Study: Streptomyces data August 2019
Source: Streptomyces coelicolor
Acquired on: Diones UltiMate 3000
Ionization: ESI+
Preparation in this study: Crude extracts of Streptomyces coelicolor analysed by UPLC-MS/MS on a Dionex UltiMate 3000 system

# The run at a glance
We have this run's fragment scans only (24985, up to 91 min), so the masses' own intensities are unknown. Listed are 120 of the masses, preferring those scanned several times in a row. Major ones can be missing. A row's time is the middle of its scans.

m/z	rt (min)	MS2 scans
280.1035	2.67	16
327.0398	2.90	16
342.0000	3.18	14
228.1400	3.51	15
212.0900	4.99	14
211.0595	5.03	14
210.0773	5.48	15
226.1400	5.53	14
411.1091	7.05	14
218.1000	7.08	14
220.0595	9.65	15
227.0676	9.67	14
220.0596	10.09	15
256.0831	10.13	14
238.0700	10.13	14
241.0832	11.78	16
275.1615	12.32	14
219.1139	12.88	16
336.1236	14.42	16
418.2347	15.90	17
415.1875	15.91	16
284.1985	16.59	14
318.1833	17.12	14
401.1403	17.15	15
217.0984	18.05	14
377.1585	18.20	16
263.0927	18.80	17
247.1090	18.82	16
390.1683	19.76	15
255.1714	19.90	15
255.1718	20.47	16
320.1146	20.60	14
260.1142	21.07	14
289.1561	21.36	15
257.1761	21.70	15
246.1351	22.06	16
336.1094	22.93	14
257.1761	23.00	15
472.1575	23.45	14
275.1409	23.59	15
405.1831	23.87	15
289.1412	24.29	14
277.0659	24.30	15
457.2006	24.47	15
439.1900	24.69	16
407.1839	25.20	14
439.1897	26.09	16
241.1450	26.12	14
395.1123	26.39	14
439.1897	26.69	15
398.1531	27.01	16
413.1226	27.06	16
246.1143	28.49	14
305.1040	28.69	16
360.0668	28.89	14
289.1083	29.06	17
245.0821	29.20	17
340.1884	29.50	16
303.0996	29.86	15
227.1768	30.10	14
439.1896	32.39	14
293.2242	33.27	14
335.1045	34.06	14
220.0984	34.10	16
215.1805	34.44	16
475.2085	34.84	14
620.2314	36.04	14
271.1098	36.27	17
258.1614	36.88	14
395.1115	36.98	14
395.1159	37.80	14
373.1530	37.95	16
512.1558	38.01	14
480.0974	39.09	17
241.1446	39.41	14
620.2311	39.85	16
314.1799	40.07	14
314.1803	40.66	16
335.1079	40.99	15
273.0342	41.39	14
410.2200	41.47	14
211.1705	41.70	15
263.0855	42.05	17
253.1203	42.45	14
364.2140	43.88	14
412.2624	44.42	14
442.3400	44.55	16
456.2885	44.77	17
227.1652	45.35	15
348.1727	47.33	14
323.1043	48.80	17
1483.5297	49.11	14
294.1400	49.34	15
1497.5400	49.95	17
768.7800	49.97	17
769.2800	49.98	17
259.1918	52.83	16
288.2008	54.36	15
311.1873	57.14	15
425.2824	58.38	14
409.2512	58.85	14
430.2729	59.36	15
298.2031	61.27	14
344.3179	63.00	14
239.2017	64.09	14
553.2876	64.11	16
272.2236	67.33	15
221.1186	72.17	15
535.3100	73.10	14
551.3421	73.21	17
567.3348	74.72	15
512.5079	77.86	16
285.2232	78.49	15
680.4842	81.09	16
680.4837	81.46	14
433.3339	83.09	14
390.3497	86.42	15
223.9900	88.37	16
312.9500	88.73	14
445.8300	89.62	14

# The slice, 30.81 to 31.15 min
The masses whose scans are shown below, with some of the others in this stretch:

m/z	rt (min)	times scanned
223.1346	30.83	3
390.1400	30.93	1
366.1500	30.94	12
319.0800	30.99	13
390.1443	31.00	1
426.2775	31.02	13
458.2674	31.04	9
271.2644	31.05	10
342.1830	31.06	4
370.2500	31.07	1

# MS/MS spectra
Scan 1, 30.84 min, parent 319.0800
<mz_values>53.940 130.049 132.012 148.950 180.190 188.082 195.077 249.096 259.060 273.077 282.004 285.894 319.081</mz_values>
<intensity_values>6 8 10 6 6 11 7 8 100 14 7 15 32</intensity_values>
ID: Tentative composition C16H15O7+.
Peak assignments:
m/z 259.060 C14H11O5+ (C2H4O2 lost)
m/z 273.077 C15H13O5+ (CH2O2 lost)
m/z 319.081 precursor

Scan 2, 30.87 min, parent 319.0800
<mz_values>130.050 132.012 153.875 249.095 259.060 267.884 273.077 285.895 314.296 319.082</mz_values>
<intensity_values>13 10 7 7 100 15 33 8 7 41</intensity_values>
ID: Tentative composition C16H15O7+.
Peak assignments:
m/z 259.060 C14H11O5+ (C2H4O2 lost)
m/z 273.077 C15H13O5+ (CH2O2 lost)
m/z 319.082 precursor

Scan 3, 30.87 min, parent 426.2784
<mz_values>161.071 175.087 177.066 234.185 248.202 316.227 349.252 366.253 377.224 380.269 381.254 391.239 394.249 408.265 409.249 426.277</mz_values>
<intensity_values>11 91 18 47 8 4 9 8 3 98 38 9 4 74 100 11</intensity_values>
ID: Composition C25H36N3O3+; not identified further.
Peak assignments:
m/z 161.071 C9H9N2O+
m/z 175.087 C10H11N2O+
m/z 177.066 C9H9N2O2+
m/z 234.185 C15H24NO+
m/z 248.202 C16H26NO+
m/z 380.269 C24H34N3O+ (CH2O2 lost)
m/z 381.254 C24H33N2O2+ (CH3NO lost)
m/z 391.239 C25H31N2O2+ (H2O + NH3 lost)
m/z 394.249 C24H32N3O2+ (CH4O lost)
m/z 408.265 C25H34N3O2+ (H2O lost)
m/z 409.249 C25H33N2O3+ (NH3 lost)
m/z 426.277 precursor

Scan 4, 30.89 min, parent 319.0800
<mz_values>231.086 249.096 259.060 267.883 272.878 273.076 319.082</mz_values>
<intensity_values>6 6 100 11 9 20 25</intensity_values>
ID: Tentative composition C16H15O7+.
Peak assignments:
m/z 259.060 C14H11O5+ (C2H4O2 lost)
m/z 273.076 C15H13O5+ (CH2O2 lost)
m/z 319.082 precursor

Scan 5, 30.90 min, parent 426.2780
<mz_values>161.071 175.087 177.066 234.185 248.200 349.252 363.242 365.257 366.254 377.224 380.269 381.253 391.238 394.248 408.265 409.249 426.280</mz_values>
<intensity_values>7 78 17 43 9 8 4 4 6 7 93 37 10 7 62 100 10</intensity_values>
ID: Composition C25H36N3O3+; not identified further.
Peak assignments:
m/z 161.071 C9H9N2O+
m/z 175.087 C10H11N2O+
m/z 177.066 C9H9N2O2+
m/z 234.185 C15H24NO+
m/z 248.200 C16H26NO+
m/z 363.242 C24H31N2O+ (CH5NO2 lost)
m/z 366.254 C23H32N3O+ (C2H4O2 lost)
m/z 377.224 C24H29N2O2+
m/z 380.269 C24H34N3O+ (CH2O2 lost)
m/z 381.253 C24H33N2O2+ (CH3NO lost)
m/z 391.238 C25H31N2O2+ (H2O + NH3 lost)
m/z 394.248 C24H32N3O2+ (CH4O lost)
m/z 408.265 C25H34N3O2+ (H2O lost)
m/z 409.249 C25H33N2O3+ (NH3 lost)
m/z 426.280 precursor

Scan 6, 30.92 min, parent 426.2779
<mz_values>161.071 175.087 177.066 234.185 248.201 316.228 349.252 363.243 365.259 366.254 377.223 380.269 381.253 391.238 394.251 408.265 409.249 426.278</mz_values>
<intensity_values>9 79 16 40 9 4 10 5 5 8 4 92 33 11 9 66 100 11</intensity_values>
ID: Composition C25H36N3O3+; not identified further.
Peak assignments:
m/z 161.071 C9H9N2O+
m/z 175.087 C10H11N2O+
m/z 177.066 C9H9N2O2+
m/z 234.185 C15H24NO+
m/z 248.201 C16H26NO+
m/z 363.243 C24H31N2O+ (CH5NO2 lost)
m/z 365.259 C24H33N2O+ (CH3NO2 lost)
m/z 366.254 C23H32N3O+ (C2H4O2 lost)
m/z 377.223 C24H29N2O2+
m/z 380.269 C24H34N3O+ (CH2O2 lost)
m/z 381.253 C24H33N2O2+ (CH3NO lost)
m/z 391.238 C25H31N2O2+ (H2O + NH3 lost)
m/z 394.251 C24H32N3O2+ (CH4O lost)
m/z 408.265 C25H34N3O2+ (H2O lost)
m/z 409.249 C25H33N2O3+ (NH3 lost)
m/z 426.278 precursor

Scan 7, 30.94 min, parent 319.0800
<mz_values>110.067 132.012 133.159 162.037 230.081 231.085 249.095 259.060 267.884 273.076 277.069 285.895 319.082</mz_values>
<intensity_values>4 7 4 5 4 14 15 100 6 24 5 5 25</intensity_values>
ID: Tentative composition C16H15O7+.
Peak assignments:
m/z 259.060 C14H11O5+ (C2H4O2 lost)
m/z 273.076 C15H13O5+ (CH2O2 lost)
m/z 319.082 precursor

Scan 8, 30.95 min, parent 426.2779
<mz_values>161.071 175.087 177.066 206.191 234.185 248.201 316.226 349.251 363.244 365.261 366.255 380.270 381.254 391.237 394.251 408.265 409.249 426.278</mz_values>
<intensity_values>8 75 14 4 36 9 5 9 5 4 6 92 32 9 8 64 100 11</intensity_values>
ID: Composition C25H36N3O3+; not identified further.
Peak assignments:
m/z 161.071 C9H9N2O+
m/z 175.087 C10H11N2O+
m/z 177.066 C9H9N2O2+
m/z 206.191 C14H24N+
m/z 234.185 C15H24NO+
m/z 248.201 C16H26NO+
m/z 316.226 C20H30NO2+
m/z 349.251 C20H33N2O3+ (C5H3N lost)
m/z 363.244 C24H31N2O+ (CH5NO2 lost)
m/z 365.261 C24H33N2O+ (CH3NO2 lost)
m/z 366.255 C23H32N3O+ (C2H4O2 lost)
m/z 380.270 C24H34N3O+ (CH2O2 lost)
m/z 381.254 C24H33N2O2+ (CH3NO lost)
m/z 391.237 C25H31N2O2+ (H2O + NH3 lost)
m/z 394.251 C24H32N3O2+ (CH4O lost)
m/z 408.265 C25H34N3O2+ (H2O lost)
m/z 409.249 C25H33N2O3+ (NH3 lost)
m/z 426.278 precursor

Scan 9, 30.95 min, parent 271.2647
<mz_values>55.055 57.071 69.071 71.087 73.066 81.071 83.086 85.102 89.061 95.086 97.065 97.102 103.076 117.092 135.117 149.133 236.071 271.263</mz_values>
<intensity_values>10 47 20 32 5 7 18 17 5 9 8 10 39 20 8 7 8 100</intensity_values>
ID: Ion C17H35O2+, likely [M+H]+ of C17H34O2; structure open.
Peak assignments:
m/z 55.055 C4H7+
m/z 57.071 C4H9+
m/z 69.071 C5H9+
m/z 71.087 C5H11+
m/z 73.066 C4H9O+
m/z 81.071 C6H9+
m/z 83.086 C6H11+
m/z 85.102 C6H13+
m/z 95.086 C7H11+
m/z 97.065 C6H9O+
m/z 97.102 C7H13+
m/z 103.076 C5H11O2+
m/z 117.092 C6H13O2+
m/z 135.117 C10H15+
m/z 149.133 C11H17+
m/z 271.263 precursor
Possible structures for C17H34O2 [M+H]+ (probability):
38% Methyl hexadecanoate, CCCCCCCCCCCCCCCC(=O)OC
62% not listed

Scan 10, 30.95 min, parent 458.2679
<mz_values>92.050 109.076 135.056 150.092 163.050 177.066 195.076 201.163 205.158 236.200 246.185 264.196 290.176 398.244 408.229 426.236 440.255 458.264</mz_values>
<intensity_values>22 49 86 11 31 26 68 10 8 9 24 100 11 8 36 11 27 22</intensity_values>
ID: Ion C25H36N3O5+, likely [M+H]+ of C25H35N3O5; structure open.
Peak assignments:
m/z 92.050 C6H6N+
m/z 109.076 C6H9N2+
m/z 135.056 C7H7N2O+
m/z 150.092 C9H12NO+
m/z 163.050 C8H7N2O2+
m/z 177.066 C9H9N2O2+
m/z 195.076 C9H11N2O3+
m/z 205.158 C14H21O+
m/z 246.185 C16H24NO+
m/z 264.196 C16H26NO2+
m/z 290.176 C17H24NO3+
m/z 398.244 C23H32N3O3+ (C2H4O2 lost)
m/z 408.229 C24H30N3O3+
m/z 440.255 C25H34N3O4+ (H2O lost)
m/z 458.264 precursor

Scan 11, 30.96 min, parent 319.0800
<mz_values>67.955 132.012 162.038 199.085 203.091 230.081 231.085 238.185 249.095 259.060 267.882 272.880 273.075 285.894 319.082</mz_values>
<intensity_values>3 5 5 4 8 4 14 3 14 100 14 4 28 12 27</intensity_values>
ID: Tentative composition C16H15O7+.
Peak assignments:
m/z 259.060 C14H11O5+ (C2H4O2 lost)
m/z 273.075 C15H13O5+ (CH2O2 lost)
m/z 319.082 precursor

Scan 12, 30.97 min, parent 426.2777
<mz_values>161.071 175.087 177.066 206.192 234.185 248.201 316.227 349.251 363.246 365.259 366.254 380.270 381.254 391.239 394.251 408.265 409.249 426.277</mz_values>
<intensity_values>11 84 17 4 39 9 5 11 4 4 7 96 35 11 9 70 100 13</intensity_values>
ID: Composition C25H36N3O3+; not identified further.
Peak assignments:
m/z 161.071 C9H9N2O+
m/z 175.087 C10H11N2O+
m/z 177.066 C9H9N2O2+
m/z 234.185 C15H24NO+
m/z 248.201 C16H26NO+
m/z 316.227 C20H30NO2+
m/z 349.251 C20H33N2O3+ (C5H3N lost)
m/z 365.259 C24H33N2O+ (CH3NO2 lost)
m/z 366.254 C23H32N3O+ (C2H4O2 lost)
m/z 380.270 C24H34N3O+ (CH2O2 lost)
m/z 381.254 C24H33N2O2+ (CH3NO lost)
m/z 391.239 C25H31N2O2+ (H2O + NH3 lost)
m/z 394.251 C24H32N3O2+ (CH4O lost)
m/z 408.265 C25H34N3O2+ (H2O lost)
m/z 409.249 C25H33N2O3+ (NH3 lost)
m/z 426.277 precursor

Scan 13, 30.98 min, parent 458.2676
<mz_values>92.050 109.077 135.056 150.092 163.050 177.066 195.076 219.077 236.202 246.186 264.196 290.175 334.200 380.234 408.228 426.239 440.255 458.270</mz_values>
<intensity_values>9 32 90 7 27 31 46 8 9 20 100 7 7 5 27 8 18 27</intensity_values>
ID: Ion C25H36N3O5+, likely [M+H]+ of C25H35N3O5; structure open.
Peak assignments:
m/z 92.050 C6H6N+
m/z 109.077 C6H9N2+
m/z 135.056 C7H7N2O+
m/z 150.092 C9H12NO+
m/z 163.050 C8H7N2O2+
m/z 177.066 C9H9N2O2+
m/z 195.076 C9H11N2O3+
m/z 219.077 C11H11N2O3+
m/z 236.202 C15H26NO+
m/z 246.186 C16H24NO+
m/z 264.196 C16H26NO2+
m/z 290.175 C17H24NO3+
m/z 334.200 C19H28NO4+
m/z 380.234 C23H30N3O2+ (C2H6O3 lost)
m/z 408.228 C24H30N3O3+
m/z 426.239 C24H32N3O4+ (CH4O lost)
m/z 440.255 C25H34N3O4+ (H2O lost)
m/z 458.270 precursor

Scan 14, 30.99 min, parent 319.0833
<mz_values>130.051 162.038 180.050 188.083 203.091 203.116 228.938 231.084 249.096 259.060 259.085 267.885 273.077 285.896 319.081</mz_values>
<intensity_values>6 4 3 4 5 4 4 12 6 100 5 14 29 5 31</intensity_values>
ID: Ion C16H15O7+, likely [M+H]+ of C16H14O7; structure open.
Peak assignments:
m/z 259.060 C14H11O5+ (C2H4O2 lost)
m/z 273.077 C15H13O5+ (CH2O2 lost)
m/z 319.081 precursor

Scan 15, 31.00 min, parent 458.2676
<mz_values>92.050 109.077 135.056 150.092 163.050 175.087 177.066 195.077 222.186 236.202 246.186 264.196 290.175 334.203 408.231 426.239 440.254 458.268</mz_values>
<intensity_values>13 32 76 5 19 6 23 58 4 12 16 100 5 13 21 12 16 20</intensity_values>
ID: Ion C25H36N3O5+, likely [M+H]+ of C25H35N3O5; structure open.
Peak assignments:
m/z 92.050 C6H6N+
m/z 109.077 C6H9N2+
m/z 135.056 C7H7N2O+
m/z 150.092 C9H12NO+
m/z 163.050 C8H7N2O2+
m/z 175.087 C10H11N2O+
m/z 177.066 C9H9N2O2+
m/z 195.077 C9H11N2O3+
m/z 236.202 C15H26NO+
m/z 246.186 C16H24NO+
m/z 264.196 C16H26NO2+
m/z 290.175 C17H24NO3+
m/z 334.203 C19H28NO4+
m/z 408.231 C24H30N3O3+
m/z 426.239 C24H32N3O4+ (CH4O lost)
m/z 440.254 C25H34N3O4+ (H2O lost)
m/z 458.268 precursor

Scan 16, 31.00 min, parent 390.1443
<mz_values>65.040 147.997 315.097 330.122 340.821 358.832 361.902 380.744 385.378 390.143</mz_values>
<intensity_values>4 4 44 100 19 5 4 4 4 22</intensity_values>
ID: Ion C20H21N3NaO4+, likely [M+Na]+ of C20H21N3O4; structure open. Another ion of the same compound would help confirm this.
Peak assignments:
m/z 315.097 C17H14N3NaO2+•
m/z 330.122 C18H17N3NaO2+ (C2H4O2 lost)
m/z 390.143 precursor

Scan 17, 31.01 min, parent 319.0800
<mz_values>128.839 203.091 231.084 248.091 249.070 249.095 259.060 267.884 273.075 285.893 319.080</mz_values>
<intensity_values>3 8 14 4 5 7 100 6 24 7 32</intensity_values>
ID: Tentative composition C16H15O7+.
Peak assignments:
m/z 259.060 C14H11O5+ (C2H4O2 lost)
m/z 273.075 C15H13O5+ (CH2O2 lost)
m/z 319.080 precursor

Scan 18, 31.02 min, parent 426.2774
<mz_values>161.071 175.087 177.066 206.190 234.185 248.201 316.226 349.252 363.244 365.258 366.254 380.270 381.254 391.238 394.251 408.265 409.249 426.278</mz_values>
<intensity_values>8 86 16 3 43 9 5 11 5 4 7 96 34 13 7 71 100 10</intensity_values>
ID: Composition C25H36N3O3+; not identified further.
Peak assignments:
m/z 161.071 C9H9N2O+
m/z 175.087 C10H11N2O+
m/z 177.066 C9H9N2O2+
m/z 234.185 C15H24NO+
m/z 248.201 C16H26NO+
m/z 363.244 C24H31N2O+ (CH5NO2 lost)
m/z 365.258 C24H33N2O+ (CH3NO2 lost)
m/z 366.254 C23H32N3O+ (C2H4O2 lost)
m/z 380.270 C24H34N3O+ (CH2O2 lost)
m/z 381.254 C24H33N2O2+ (CH3NO lost)
m/z 391.238 C25H31N2O2+ (H2O + NH3 lost)
m/z 394.251 C24H32N3O2+ (CH4O lost)
m/z 408.265 C25H34N3O2+ (H2O lost)
m/z 409.249 C25H33N2O3+ (NH3 lost)
m/z 426.278 precursor

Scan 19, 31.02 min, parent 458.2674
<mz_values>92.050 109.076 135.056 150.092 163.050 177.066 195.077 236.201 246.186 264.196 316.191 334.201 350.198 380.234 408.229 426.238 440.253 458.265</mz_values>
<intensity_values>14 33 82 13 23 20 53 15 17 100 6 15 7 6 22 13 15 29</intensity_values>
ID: Ion C25H36N3O5+, likely [M+H]+ of C25H35N3O5; structure open.
Peak assignments:
m/z 92.050 C6H6N+
m/z 109.076 C6H9N2+
m/z 135.056 C7H7N2O+
m/z 150.092 C9H12NO+
m/z 163.050 C8H7N2O2+
m/z 177.066 C9H9N2O2+
m/z 195.077 C9H11N2O3+
m/z 236.201 C15H26NO+
m/z 246.186 C16H24NO+
m/z 264.196 C16H26NO2+
m/z 316.191 C19H26NO3+
m/z 334.201 C19H28NO4+
m/z 350.198 C19H28NO5+
m/z 380.234 C23H30N3O2+ (C2H6O3 lost)
m/z 408.229 C24H30N3O3+
m/z 426.238 C24H32N3O4+ (CH4O lost)
m/z 458.265 precursor

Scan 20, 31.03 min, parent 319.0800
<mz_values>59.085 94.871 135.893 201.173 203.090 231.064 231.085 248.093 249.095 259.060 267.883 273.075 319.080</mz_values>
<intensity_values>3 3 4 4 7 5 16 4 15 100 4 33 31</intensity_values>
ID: Tentative composition C16H15O7+.
Peak assignments:
m/z 259.060 C14H11O5+ (C2H4O2 lost)
m/z 273.075 C15H13O5+ (CH2O2 lost)
m/z 319.080 precursor

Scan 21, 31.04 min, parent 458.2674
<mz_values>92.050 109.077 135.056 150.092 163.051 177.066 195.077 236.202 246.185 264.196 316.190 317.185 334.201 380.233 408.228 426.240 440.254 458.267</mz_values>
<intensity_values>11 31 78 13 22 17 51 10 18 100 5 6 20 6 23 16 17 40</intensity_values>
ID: Ion C25H36N3O5+, likely [M+H]+ of C25H35N3O5; structure open.
Peak assignments:
m/z 92.050 C6H6N+
m/z 109.077 C6H9N2+
m/z 135.056 C7H7N2O+
m/z 150.092 C9H12NO+
m/z 163.051 C8H7N2O2+
m/z 177.066 C9H9N2O2+
m/z 195.077 C9H11N2O3+
m/z 236.202 C15H26NO+
m/z 246.185 C16H24NO+
m/z 264.196 C16H26NO2+
m/z 316.190 C19H26NO3+
m/z 317.185 C18H25N2O3+
m/z 334.201 C19H28NO4+
m/z 380.233 C23H30N3O2+ (C2H6O3 lost)
m/z 408.228 C24H30N3O3+
m/z 426.240 C24H32N3O4+ (CH4O lost)
m/z 440.254 C25H34N3O4+ (H2O lost)
m/z 458.267 precursor

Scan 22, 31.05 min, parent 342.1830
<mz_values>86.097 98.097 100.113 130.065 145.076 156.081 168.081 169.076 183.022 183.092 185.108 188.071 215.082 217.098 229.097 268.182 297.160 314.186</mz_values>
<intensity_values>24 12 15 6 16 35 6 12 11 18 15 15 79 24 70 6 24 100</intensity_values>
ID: Ion C19H24N3O3+, likely [M+H]+ of C19H23N3O3; structure open.
Peak assignments:
m/z 86.097 C5H12N+
m/z 98.097 C6H12N+
m/z 100.113 C6H14N+
m/z 130.065 C9H8N+
m/z 145.076 C9H9N2+
m/z 156.081 C11H10N+
m/z 168.081 C12H10N+
m/z 169.076 C11H9N2+
m/z 183.092 C12H11N2+
m/z 185.108 C12H13N2+
m/z 188.071 C11H10NO2+
m/z 215.082 C12H11N2O2+
m/z 217.098 C12H13N2O2+
m/z 229.097 C13H13N2O2+
m/z 268.182 C17H22N3+ (C2H2O3 lost)
m/z 297.160 C18H21N2O2+ (CH3NO lost)
m/z 314.186 C18H24N3O2+ (CO lost)

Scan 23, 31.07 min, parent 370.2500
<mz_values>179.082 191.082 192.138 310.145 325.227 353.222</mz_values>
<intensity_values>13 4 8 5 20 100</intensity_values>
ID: Tentative composition C22H32N3O2+.
Peak assignments:
m/z 179.082 C9H11N2O2+
m/z 192.138 C12H18NO+
m/z 325.227 C21H29N2O+ (CH3NO lost)
m/z 353.222 C22H29N2O2+ (NH3 lost)

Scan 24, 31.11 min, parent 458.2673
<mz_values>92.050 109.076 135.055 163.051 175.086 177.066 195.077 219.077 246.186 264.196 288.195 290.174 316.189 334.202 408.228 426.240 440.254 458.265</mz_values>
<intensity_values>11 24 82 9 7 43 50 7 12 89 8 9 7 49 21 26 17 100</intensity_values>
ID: Ion C25H36N3O5+, likely [M+H]+ of C25H35N3O5; structure open.
Peak assignments:
m/z 92.050 C6H6N+
m/z 109.076 C6H9N2+
m/z 135.055 C7H7N2O+
m/z 163.051 C8H7N2O2+
m/z 175.086 C10H11N2O+
m/z 177.066 C9H9N2O2+
m/z 195.077 C9H11N2O3+
m/z 219.077 C11H11N2O3+
m/z 246.186 C16H24NO+
m/z 264.196 C16H26NO2+
m/z 288.195 C18H26NO2+
m/z 290.174 C17H24NO3+
m/z 316.189 C14H26N3O5+
m/z 334.202 C19H28NO4+
m/z 408.228 C24H30N3O3+
m/z 426.240 C24H32N3O4+ (CH4O lost)
m/z 440.254 C25H34N3O4+ (H2O lost)
m/z 458.265 precursor

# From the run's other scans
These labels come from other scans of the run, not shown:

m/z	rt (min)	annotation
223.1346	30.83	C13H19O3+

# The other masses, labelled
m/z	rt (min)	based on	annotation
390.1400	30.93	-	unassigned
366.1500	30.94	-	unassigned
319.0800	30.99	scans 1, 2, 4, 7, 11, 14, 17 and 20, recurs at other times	probably C16H14O7 [M+H]+ (perhaps background, or a peak's tail)
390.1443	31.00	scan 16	probably C20H21N3O4 [M+Na]+
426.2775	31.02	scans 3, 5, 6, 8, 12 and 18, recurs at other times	C25H36N3O3+ (perhaps background, or a peak's tail)
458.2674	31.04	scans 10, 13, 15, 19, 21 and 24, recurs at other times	probably C25H35N3O5 [M+H]+ (perhaps background, or a peak's tail)
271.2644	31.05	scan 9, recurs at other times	probably C17H34O2 [M+H]+ (perhaps background, or a peak's tail)
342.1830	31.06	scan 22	probably C19H23N3O3 [M+H]+
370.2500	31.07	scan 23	tentatively C22H32N3O2+